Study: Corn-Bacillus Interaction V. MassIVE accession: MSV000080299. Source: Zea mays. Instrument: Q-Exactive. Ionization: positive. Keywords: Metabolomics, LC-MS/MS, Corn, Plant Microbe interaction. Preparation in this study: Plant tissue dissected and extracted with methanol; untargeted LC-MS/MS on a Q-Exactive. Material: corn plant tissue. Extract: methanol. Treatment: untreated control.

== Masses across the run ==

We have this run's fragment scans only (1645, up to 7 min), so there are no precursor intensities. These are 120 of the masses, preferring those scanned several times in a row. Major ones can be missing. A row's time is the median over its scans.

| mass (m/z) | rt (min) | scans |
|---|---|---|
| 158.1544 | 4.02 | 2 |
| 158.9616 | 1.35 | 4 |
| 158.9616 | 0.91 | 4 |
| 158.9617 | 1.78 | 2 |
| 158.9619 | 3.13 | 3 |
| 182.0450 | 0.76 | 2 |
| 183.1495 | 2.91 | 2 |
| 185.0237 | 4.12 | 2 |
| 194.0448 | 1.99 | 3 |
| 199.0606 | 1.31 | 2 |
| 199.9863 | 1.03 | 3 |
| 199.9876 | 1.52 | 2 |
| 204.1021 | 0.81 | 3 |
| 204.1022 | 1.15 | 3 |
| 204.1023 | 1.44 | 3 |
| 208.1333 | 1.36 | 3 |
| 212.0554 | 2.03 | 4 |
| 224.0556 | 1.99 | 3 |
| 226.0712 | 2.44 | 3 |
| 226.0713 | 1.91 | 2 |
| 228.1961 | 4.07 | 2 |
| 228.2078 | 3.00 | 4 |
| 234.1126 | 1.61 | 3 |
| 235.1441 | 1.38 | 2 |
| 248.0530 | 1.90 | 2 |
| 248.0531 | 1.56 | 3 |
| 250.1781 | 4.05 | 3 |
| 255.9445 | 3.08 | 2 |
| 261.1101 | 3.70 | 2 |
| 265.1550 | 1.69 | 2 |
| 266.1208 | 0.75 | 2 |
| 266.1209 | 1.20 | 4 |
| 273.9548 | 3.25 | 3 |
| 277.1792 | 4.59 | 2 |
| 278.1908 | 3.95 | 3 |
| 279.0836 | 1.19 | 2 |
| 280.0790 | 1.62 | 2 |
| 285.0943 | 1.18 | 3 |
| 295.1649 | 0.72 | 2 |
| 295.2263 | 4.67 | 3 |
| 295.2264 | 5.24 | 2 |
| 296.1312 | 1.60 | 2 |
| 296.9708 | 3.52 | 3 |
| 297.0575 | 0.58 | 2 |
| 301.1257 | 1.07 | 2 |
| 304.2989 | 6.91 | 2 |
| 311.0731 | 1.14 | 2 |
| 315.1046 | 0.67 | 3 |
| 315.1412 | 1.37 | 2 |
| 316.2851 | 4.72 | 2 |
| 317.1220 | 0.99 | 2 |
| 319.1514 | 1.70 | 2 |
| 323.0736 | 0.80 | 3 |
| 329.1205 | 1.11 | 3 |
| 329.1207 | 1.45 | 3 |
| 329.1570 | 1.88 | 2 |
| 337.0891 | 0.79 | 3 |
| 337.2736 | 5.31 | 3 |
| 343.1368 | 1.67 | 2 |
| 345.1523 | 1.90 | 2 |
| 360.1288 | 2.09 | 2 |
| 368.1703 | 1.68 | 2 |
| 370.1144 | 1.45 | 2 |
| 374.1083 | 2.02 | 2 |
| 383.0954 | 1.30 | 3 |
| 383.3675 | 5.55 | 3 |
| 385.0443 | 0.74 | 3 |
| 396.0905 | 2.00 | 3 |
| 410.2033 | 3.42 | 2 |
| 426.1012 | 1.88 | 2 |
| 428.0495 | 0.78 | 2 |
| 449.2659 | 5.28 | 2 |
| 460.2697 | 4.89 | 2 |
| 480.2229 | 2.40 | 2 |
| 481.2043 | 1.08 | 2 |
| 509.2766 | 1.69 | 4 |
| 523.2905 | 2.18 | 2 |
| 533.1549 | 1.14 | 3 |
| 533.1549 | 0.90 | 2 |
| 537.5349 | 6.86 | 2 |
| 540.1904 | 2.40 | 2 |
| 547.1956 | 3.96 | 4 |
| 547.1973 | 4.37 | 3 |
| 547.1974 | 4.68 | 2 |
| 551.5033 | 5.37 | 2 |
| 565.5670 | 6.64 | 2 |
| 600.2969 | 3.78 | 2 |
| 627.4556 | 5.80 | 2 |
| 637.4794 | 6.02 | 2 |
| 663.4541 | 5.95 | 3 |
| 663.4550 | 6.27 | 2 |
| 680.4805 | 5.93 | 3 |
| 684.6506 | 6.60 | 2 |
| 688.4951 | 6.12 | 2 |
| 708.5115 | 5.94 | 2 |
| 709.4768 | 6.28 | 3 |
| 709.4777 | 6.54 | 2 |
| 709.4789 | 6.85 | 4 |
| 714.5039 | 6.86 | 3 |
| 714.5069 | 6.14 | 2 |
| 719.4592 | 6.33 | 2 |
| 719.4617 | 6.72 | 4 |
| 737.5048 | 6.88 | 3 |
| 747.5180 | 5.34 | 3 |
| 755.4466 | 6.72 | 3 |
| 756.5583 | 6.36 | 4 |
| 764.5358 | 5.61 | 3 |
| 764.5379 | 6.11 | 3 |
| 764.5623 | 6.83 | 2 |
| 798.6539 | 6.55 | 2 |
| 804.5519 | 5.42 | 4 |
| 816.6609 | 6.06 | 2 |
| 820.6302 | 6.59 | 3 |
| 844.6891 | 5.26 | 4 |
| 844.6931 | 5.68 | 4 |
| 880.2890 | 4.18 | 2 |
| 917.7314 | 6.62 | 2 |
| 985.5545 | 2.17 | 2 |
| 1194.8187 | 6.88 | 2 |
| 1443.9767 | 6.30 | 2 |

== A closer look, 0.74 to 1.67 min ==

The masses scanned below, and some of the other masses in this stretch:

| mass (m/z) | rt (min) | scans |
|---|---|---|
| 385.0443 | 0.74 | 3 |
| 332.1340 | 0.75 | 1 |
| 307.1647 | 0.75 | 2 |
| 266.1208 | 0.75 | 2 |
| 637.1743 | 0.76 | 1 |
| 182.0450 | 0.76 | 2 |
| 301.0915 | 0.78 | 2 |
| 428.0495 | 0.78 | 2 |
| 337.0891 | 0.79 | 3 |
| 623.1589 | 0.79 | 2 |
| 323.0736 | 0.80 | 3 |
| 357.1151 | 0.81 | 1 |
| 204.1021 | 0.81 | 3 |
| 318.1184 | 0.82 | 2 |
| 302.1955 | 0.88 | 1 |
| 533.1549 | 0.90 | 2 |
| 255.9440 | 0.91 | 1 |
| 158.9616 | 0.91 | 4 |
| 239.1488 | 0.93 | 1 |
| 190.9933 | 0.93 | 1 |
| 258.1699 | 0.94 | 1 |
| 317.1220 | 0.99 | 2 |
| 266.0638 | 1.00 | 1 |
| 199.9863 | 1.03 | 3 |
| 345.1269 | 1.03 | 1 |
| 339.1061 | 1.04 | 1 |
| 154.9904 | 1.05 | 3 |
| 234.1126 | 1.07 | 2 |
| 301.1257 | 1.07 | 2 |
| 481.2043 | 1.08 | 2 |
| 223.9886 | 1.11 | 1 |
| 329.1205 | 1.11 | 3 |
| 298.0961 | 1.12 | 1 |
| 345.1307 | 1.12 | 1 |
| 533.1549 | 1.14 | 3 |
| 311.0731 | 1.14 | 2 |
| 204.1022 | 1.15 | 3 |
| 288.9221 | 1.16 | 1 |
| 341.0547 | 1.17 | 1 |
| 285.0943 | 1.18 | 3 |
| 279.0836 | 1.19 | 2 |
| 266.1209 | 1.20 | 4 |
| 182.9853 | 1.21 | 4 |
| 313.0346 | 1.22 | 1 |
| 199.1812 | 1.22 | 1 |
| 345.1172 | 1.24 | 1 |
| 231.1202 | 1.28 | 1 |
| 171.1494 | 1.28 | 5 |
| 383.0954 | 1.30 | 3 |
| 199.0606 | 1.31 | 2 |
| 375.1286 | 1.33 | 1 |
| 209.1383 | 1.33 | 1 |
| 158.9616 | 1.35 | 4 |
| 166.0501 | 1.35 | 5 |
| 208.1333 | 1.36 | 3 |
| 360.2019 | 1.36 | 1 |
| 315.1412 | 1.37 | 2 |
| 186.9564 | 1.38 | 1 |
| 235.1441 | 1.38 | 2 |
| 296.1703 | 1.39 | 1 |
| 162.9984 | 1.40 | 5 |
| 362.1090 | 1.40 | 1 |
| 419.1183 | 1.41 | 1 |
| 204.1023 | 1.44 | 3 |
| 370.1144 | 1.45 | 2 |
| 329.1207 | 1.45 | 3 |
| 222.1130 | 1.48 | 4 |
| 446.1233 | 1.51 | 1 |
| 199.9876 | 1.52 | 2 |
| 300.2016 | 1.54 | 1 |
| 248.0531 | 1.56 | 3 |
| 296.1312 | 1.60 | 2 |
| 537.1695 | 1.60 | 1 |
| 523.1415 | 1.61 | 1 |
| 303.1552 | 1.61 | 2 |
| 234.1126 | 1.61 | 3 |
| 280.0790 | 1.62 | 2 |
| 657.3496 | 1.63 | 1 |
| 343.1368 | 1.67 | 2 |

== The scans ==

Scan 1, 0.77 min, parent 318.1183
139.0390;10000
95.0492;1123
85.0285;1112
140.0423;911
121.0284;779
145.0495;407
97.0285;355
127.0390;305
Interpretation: Composition C13H20NO8+; not identified further. (p = 1.00).
Peak formulas, by exact mass:
- 85.0285: C4H5O2+
- 95.0492: C6H7O+
- 121.0284: C7H5O2+ loss of C6H15NO6
- 139.0390: C7H7O3+ loss of C6H13NO5
- 145.0495: C6H9O4+ loss of C7H11NO4

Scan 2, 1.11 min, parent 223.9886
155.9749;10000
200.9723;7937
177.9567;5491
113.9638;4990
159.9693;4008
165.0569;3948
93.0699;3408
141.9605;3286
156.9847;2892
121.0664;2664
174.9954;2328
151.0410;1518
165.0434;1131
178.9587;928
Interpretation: Reads as inorganic or metal-containing ion. (p = 0.80)

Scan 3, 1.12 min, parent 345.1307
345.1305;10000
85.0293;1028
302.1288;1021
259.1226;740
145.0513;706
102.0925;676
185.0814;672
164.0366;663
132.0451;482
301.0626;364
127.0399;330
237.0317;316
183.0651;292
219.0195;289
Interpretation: Fragments with one fitting formula: 127.0399 C6H7O3+, 85.0293 C4H5O2+. Formula: undetermined. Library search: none.

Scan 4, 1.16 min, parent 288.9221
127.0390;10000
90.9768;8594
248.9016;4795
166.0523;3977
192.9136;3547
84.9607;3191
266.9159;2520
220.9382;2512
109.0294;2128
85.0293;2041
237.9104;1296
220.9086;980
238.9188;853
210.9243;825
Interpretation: Reads as inorganic or metal-containing ion. (p = 0.80)

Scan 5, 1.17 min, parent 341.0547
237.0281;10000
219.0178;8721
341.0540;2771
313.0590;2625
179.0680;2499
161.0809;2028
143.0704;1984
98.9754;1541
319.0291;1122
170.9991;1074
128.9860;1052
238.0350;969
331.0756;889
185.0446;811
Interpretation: Losses from the precursor: CO to 313.0590. Candidate ion formulas, none certain: C12H13N4O6S+ 0.35. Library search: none.

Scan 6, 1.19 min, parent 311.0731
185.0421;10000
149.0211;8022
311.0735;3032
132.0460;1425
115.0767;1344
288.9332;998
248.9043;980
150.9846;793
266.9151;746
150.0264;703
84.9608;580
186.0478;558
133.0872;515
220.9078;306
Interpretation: Likely formula C12H16O8 ([M+Na]+, ion C12H16NaO8+). (p = 0.83).
Peak formulas, by exact mass:
- 149.0211: C6H6NaO3+ loss of C6H10O5
- 185.0421: C6H10NaO5+ loss of C6H6O3
- 311.0735: C12H16NaO8+ (precursor)

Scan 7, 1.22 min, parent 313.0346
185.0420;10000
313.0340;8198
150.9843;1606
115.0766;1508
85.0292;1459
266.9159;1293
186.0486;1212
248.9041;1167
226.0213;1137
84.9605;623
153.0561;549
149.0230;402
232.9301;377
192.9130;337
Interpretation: Likely formula C11H14O7S ([M+Na]+, ion C11H14NaO7S+). (p = 0.88).
Possible structures for C11H14O7S [M+Na]+ (probability):
- O=C(OC1OC(CO)C(O)C(O)C1O)c1cccs1 (in silico): 0.19
- something else: 0.81
Peak formulas, by exact mass:
- 85.0292: C4H5O2+
- 149.0230: C8H5O3+
- 185.0420: C6H10NaO5+ loss of C5H4O2S
- 313.0340: C11H14NaO7S+ (precursor)

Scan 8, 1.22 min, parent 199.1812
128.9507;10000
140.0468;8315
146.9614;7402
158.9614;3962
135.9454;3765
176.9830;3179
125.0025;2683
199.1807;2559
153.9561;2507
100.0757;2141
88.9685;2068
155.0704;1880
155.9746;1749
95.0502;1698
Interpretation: Best ion formula, uncertain: C11H23N2O+. This spectrum alone may not be enough to confirm it. Some main peaks are unassigned, so the spectrum may be mixed.

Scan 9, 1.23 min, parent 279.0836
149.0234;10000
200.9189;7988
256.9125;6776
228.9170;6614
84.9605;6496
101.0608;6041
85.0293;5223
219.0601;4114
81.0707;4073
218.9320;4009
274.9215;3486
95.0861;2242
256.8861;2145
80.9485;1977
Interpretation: Fragments with one fitting formula: 95.0861 C7H11+, 85.0293 C4H5O2+, 81.0707 C6H9+. Formula: undetermined. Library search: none.

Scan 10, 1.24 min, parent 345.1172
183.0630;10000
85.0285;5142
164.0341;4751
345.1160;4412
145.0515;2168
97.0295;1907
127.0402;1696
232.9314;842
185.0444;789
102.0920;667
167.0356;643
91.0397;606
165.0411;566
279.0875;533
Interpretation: Best ion formula, uncertain: C13H22NaO9+. (p = 0.51).
Peak formulas, by exact mass:
- 85.0285: C4H5O2+
- 91.0397: C3H7O3+
- 183.0630: C7H12NaO4+ loss of C6H10O5
- 185.0444: C8H9O5+
- 345.1160: C13H22NaO9+ (precursor)

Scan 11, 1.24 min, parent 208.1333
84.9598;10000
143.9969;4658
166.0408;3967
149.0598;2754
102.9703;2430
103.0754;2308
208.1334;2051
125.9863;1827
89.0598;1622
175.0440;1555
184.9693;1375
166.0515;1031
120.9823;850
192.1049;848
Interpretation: Best ion formula, uncertain: C12H18NO2+. Some main peaks are unassigned, so the spectrum may be mixed.

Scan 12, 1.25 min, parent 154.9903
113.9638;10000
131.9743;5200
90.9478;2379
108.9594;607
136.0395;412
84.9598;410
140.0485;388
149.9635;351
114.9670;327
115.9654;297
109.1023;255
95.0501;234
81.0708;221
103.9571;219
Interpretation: Reads as inorganic or metal-containing ion. (p = 0.80)

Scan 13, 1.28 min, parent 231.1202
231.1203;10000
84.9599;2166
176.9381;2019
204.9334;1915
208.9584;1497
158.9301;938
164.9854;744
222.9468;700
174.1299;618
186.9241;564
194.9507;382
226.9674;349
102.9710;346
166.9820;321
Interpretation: Composition C9H20NaO5+; not identified further. Another ion of the same compound would help confirm this.

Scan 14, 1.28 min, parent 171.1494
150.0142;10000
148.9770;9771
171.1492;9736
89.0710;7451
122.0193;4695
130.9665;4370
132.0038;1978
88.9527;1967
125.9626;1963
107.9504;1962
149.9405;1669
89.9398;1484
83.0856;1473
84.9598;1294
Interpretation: Best ion formula, uncertain: C9H19N2O+. A better scan would help confirm this. Some main peaks are unassigned, so the spectrum may be mixed.

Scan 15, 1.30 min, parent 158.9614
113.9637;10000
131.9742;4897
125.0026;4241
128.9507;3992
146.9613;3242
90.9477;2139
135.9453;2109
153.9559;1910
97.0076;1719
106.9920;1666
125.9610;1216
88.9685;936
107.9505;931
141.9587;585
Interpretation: Reads as salt cluster ion. (p = 0.80)

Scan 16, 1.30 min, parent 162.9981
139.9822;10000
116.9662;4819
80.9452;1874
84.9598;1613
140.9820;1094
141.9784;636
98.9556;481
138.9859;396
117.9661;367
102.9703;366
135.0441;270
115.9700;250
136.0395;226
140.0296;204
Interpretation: Reads as inorganic or metal-containing ion. (p = 0.80)

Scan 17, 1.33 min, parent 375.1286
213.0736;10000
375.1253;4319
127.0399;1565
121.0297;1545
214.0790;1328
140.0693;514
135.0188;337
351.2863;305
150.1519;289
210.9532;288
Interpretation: Best ion formula, uncertain: C14H24NaO10+. A better scan would help confirm this. (p = 0.51).
Peak formulas, by exact mass:
- 127.0399: C6H7O3+
- 213.0736: C8H14NaO5+ loss of C6H10O5
- 375.1253: C14H24NaO10+ (precursor)

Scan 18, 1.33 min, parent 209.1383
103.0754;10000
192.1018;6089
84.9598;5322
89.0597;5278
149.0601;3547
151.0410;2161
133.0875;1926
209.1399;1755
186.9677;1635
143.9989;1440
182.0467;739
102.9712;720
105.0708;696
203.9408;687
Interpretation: [M+H]+ of C9H20O5; best candidate, uncertain: COCCOCCOCCOCCO. Some main peaks are unassigned, so the spectrum may be mixed.

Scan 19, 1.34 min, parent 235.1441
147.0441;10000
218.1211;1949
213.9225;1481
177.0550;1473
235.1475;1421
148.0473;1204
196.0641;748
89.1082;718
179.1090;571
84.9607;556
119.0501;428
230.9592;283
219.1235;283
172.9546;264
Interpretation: [M+H]+ of C13H18N2O2, probably Coumaroyl putrescin, NCCCCNC(=O)C=Cc1ccc(O)cc1. A better scan would help confirm this. (p = 0.81).
Possible structures for C13H18N2O2 [M+H]+ (probability):
- Coumaroyl putrescin, NCCCCNC(=O)C=Cc1ccc(O)cc1: 0.81
- something else: 0.19
Peak formulas, by exact mass:
- 89.1082: C4H13N2+ from *NCCCCN
- 119.0501: C8H7O+ from *C=Cc1ccc(O)cc1
- 147.0441: C9H7O2+ coumaroyl acylium

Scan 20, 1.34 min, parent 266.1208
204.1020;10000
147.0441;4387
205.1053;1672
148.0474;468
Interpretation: Likely formula C14H20NO2S ([M]+, ion C14H20NO2S+). (p = 0.87).
Possible structures for C14H20NO2S [M]+ (probability):
- C[S+](C)CCCNC(=O)C=Cc1ccc(O)cc1 (in silico): 0.24
- something else: 0.76
Peak formulas, by exact mass:
- 147.0441: C9H7O2+ loss of C5H13NS
- 204.1020: C12H14NO2+ loss of C2H6S

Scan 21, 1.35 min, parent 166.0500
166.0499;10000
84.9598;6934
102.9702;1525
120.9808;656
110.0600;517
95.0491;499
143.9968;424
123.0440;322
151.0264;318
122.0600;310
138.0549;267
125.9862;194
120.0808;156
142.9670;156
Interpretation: Reads as calcium adduct ion (CaC2H12N3O3+). (p = 0.59)

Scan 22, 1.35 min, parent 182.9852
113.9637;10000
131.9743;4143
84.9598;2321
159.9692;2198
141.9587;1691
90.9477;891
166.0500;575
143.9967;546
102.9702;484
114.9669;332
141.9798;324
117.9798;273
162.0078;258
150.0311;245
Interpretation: Reads as inorganic or metal-containing ion. (p = 0.80)

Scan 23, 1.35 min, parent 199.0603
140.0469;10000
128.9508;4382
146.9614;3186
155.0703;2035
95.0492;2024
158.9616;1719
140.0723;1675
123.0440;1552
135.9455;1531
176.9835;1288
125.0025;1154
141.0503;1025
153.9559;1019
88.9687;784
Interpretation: [M+H]+ of C9H10O5; a weak lead is Syringic acid, COc1cc(C(=O)O)cc(OC)c1O or something close to it.

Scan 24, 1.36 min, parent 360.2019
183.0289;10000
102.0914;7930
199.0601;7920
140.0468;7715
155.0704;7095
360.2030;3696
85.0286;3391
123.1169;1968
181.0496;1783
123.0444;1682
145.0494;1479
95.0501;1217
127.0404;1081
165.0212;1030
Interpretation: Best ion formula, uncertain: C17H30NO7+. A better scan would help confirm this. (p = 0.78).
Peak formulas, by exact mass:
- 85.0286: C4H5O2+
- 95.0501: C6H7O+
- 102.0914: C5H12NO+
- 123.0444: C7H7O2+
- 123.1169: C9H15+
- 140.0468: C7H8O3+•
- 145.0494: C6H9O4+
- 155.0704: C8H11O3+
- 181.0496: C9H9O4+
- 183.0289: C8H7O5+
- 199.0601: C9H11O5+ loss of C8H19NO2
- 360.2030: C17H30NO7+ (precursor)

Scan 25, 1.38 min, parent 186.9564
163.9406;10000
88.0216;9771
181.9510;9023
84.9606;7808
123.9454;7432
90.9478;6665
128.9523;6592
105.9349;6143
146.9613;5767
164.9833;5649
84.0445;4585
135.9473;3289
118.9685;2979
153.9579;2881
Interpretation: Reads as inorganic or metal-containing ion. (p = 0.80)

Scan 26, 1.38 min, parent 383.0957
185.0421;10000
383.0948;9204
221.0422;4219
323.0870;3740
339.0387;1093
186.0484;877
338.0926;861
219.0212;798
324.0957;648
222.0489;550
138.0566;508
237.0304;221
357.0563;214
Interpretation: Likely formula C15H20O10 ([M+Na]+, ion C15H20NaO10+). (p = 0.83).
Possible structures for C15H20O10 [M+Na]+ (probability):
- Benzoic acid + 1O, 2MeO, O-Hex, COc1cc(C(=O)OC2OC(CO)C(O)C(O)C2O)cc(OC)c1O: 0.07
- Glucosyringic acid, COc1cc(C(=O)O)cc(OC)c1OC1OC(CO)C(O)C(O)C1O: 0.05
- something else: 0.88
Peak formulas, by exact mass:
- 185.0421: C6H10NaO5+ loss of C9H10O5
- 221.0422: C9H10NaO5+ loss of C6H10O5
- 383.0948: C15H20NaO10+ (precursor)

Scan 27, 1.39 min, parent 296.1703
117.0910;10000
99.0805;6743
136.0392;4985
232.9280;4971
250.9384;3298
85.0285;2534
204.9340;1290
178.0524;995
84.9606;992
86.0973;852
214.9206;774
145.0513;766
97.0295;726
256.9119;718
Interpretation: Best ion formula, uncertain: C12H26NO7+. (p = 0.88).
Peak formulas, by exact mass:
- 85.0285: C4H5O2+
- 99.0805: C6H11O+ loss of C6H15NO6
- 117.0910: C6H13O2+ loss of C6H13NO5

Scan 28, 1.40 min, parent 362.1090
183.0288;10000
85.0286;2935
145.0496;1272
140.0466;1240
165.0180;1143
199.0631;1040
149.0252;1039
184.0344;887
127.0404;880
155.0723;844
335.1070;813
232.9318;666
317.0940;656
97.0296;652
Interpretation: Likely formula C14H16O10 ([M+NH4]+, ion C14H20NO10+). (p = 0.74).
Peak formulas, by exact mass:
- 85.0286: C4H5O2+
- 140.0466: C7H8O3+•
- 145.0496: C6H9O4+
- 165.0180: C8H5O4+ loss of C6H15NO6
- 183.0288: C8H7O5+ loss of C6H13NO5
- 199.0631: C12H9NO2+•

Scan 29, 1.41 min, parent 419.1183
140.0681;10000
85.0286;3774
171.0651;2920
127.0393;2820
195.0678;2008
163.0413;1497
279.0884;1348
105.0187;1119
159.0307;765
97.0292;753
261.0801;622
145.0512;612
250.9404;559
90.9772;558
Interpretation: Best ion formula, uncertain: C17H23O12+. Another ion of the same compound would help confirm this. Some main peaks are unassigned, so the spectrum may be mixed.

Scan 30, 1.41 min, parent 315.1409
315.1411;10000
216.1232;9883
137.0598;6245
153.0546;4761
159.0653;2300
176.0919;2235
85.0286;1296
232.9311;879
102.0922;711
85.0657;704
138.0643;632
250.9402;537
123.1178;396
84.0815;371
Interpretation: Fragments with one fitting formula: 102.0922 C5H12NO+, 85.0657 C5H9O+, 85.0286 C4H5O2+. Formula: undetermined. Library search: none.

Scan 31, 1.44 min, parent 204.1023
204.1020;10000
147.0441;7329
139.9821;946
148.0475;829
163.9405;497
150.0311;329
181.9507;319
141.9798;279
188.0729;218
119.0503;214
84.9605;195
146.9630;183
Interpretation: Best ion formula, uncertain: C12H14NO2+. (p = 0.82).
Peak formulas, by exact mass:
- 147.0441: C9H7O2+ loss of C3H7N
- 204.1020: C12H14NO2+ (precursor)

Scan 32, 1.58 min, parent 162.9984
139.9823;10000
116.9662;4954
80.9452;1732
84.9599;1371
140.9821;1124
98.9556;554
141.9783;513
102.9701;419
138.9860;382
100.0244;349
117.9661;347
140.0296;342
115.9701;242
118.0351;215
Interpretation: Reads as inorganic or metal-containing ion. (p = 0.80)

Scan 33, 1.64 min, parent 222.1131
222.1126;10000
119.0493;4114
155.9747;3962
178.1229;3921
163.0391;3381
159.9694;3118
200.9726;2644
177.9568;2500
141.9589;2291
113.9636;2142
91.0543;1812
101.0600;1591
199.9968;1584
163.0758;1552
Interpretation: Composition C12H16NO3+; not identified further.

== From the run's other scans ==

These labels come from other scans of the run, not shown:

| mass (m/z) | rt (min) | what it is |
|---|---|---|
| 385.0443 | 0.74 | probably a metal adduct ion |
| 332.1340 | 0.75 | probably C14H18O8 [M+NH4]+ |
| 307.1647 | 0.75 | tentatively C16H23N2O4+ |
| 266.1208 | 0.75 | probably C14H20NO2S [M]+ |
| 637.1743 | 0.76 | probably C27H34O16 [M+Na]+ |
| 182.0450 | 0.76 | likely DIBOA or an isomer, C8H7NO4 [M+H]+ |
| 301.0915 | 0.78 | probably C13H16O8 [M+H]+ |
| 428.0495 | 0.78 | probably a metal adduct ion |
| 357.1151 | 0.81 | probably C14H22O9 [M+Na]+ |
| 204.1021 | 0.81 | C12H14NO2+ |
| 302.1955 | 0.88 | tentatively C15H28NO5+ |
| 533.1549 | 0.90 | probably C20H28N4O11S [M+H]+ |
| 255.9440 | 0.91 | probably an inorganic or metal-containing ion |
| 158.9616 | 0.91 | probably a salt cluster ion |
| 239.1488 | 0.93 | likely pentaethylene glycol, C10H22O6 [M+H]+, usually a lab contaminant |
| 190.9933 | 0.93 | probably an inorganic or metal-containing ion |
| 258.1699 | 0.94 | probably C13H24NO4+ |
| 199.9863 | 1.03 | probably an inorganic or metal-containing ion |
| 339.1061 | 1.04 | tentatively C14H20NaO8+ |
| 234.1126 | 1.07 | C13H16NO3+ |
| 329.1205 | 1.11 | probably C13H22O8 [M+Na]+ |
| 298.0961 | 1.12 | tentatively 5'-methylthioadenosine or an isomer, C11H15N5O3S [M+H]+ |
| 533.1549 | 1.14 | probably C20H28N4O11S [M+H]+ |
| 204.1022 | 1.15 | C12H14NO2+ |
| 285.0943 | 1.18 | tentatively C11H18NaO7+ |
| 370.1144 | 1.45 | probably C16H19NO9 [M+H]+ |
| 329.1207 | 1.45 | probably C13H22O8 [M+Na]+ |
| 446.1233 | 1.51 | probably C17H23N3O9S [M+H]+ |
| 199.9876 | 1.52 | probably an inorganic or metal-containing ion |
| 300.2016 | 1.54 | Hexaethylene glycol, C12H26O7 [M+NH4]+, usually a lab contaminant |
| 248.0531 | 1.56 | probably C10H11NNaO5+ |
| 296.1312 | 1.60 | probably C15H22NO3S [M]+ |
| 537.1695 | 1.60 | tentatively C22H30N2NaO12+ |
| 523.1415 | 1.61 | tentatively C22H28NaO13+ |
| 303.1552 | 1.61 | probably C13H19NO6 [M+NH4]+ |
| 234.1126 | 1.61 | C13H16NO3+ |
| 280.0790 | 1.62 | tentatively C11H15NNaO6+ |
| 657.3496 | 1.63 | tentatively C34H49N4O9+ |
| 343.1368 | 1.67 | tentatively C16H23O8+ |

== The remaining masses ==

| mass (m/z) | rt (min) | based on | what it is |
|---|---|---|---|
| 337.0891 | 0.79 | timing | probably [M+Na]+ of the molecule that gives 332.1340 (C14H18O8) |
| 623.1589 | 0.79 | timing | probably [2M+Na]+ of the molecule that gives 301.0915 (C13H16O8) |
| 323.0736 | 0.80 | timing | probably [M+Na]+ of the molecule that gives 301.0915 (C13H16O8) |
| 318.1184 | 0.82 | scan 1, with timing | probably [M+NH4]+ of the molecule that gives 301.0915 (C13H16O8) |
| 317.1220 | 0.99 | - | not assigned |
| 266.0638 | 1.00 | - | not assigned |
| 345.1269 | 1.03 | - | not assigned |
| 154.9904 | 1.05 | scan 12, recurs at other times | probably an inorganic or metal-containing ion (perhaps background, or a peak's tail) |
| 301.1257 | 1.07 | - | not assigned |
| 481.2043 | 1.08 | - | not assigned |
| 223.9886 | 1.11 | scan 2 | probably an inorganic or metal-containing ion |
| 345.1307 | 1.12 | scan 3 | not assigned |
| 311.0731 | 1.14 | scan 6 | probably C12H16O8 [M+Na]+ |
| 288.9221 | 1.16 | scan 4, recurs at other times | probably an inorganic or metal-containing ion (perhaps background, or a peak's tail) |
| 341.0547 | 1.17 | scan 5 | not assigned |
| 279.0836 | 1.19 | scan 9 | not assigned |
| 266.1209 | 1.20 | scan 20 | probably C14H20NO2S [M]+ |
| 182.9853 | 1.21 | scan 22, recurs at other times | probably an inorganic or metal-containing ion (perhaps background, or a peak's tail) |
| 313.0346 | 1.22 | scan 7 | probably C11H14O7S [M+Na]+ |
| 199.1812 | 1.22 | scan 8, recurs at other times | tentatively C11H23N2O+ (the spectrum may be mixed) (perhaps background, or a peak's tail) |
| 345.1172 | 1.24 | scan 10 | tentatively C13H22NaO9+ |
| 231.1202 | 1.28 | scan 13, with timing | probably [M+Na]+ of the molecule that gives 209.1383 (tentatively COCCOCCOCCOCCO), usually a lab contaminant |
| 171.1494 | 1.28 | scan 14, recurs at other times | tentatively C9H19N2O+ (the spectrum may be mixed) (perhaps background, or a peak's tail) |
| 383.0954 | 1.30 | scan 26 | probably C15H20O10 [M+Na]+ |
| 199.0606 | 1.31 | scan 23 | tentatively Syringic acid or an isomer, C9H10O5 [M+H]+ |
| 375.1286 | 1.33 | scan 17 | tentatively C14H24NaO10+ |
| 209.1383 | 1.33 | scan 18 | tentatively COCCOCCOCCOCCO, C9H20O5 [M+H]+ (the spectrum may be mixed), usually a lab contaminant |
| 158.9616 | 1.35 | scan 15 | probably a salt cluster ion |
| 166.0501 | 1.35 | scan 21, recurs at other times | probably a calcium adduct ion (perhaps background, or a peak's tail) |
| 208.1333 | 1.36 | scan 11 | tentatively C12H18NO2+ (the spectrum may be mixed) |
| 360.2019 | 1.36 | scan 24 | tentatively C17H30NO7+ |
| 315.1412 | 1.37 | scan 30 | not assigned |
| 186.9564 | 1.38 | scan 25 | probably an inorganic or metal-containing ion |
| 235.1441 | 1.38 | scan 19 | likely Coumaroyl putrescin, C13H18N2O2 [M+H]+ |
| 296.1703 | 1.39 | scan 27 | tentatively C12H26NO7+ |
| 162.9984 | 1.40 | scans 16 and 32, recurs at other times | probably an inorganic or metal-containing ion (perhaps background, or a peak's tail) |
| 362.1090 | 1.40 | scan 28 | probably C14H16O10 [M+NH4]+ |
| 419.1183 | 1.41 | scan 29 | tentatively C17H23O12+ (the spectrum may be mixed) |
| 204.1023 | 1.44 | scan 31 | tentatively C12H14NO2+ |
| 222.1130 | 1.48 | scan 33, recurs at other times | probably C12H16NO3+ (perhaps background, or a peak's tail) |

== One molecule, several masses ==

- At 0.75 min, 2 masses probably come from one molecule, C14H18O8: 332.1340 [M+NH4]+ and 337.0891 [M+Na]+.
- At 0.78 min, 4 masses probably come from one molecule, C13H16O8: 301.0915 [M+H]+, 323.0736 [M+Na]+, 318.1184 [M+NH4]+ and 623.1589 [2M+Na]+.
- At 1.33 min, 2 masses probably come from one molecule, tentatively COCCOCCOCCOCCO (C9H20O5), usually a lab contaminant: 209.1383 [M+H]+ and 231.1202 [M+Na]+.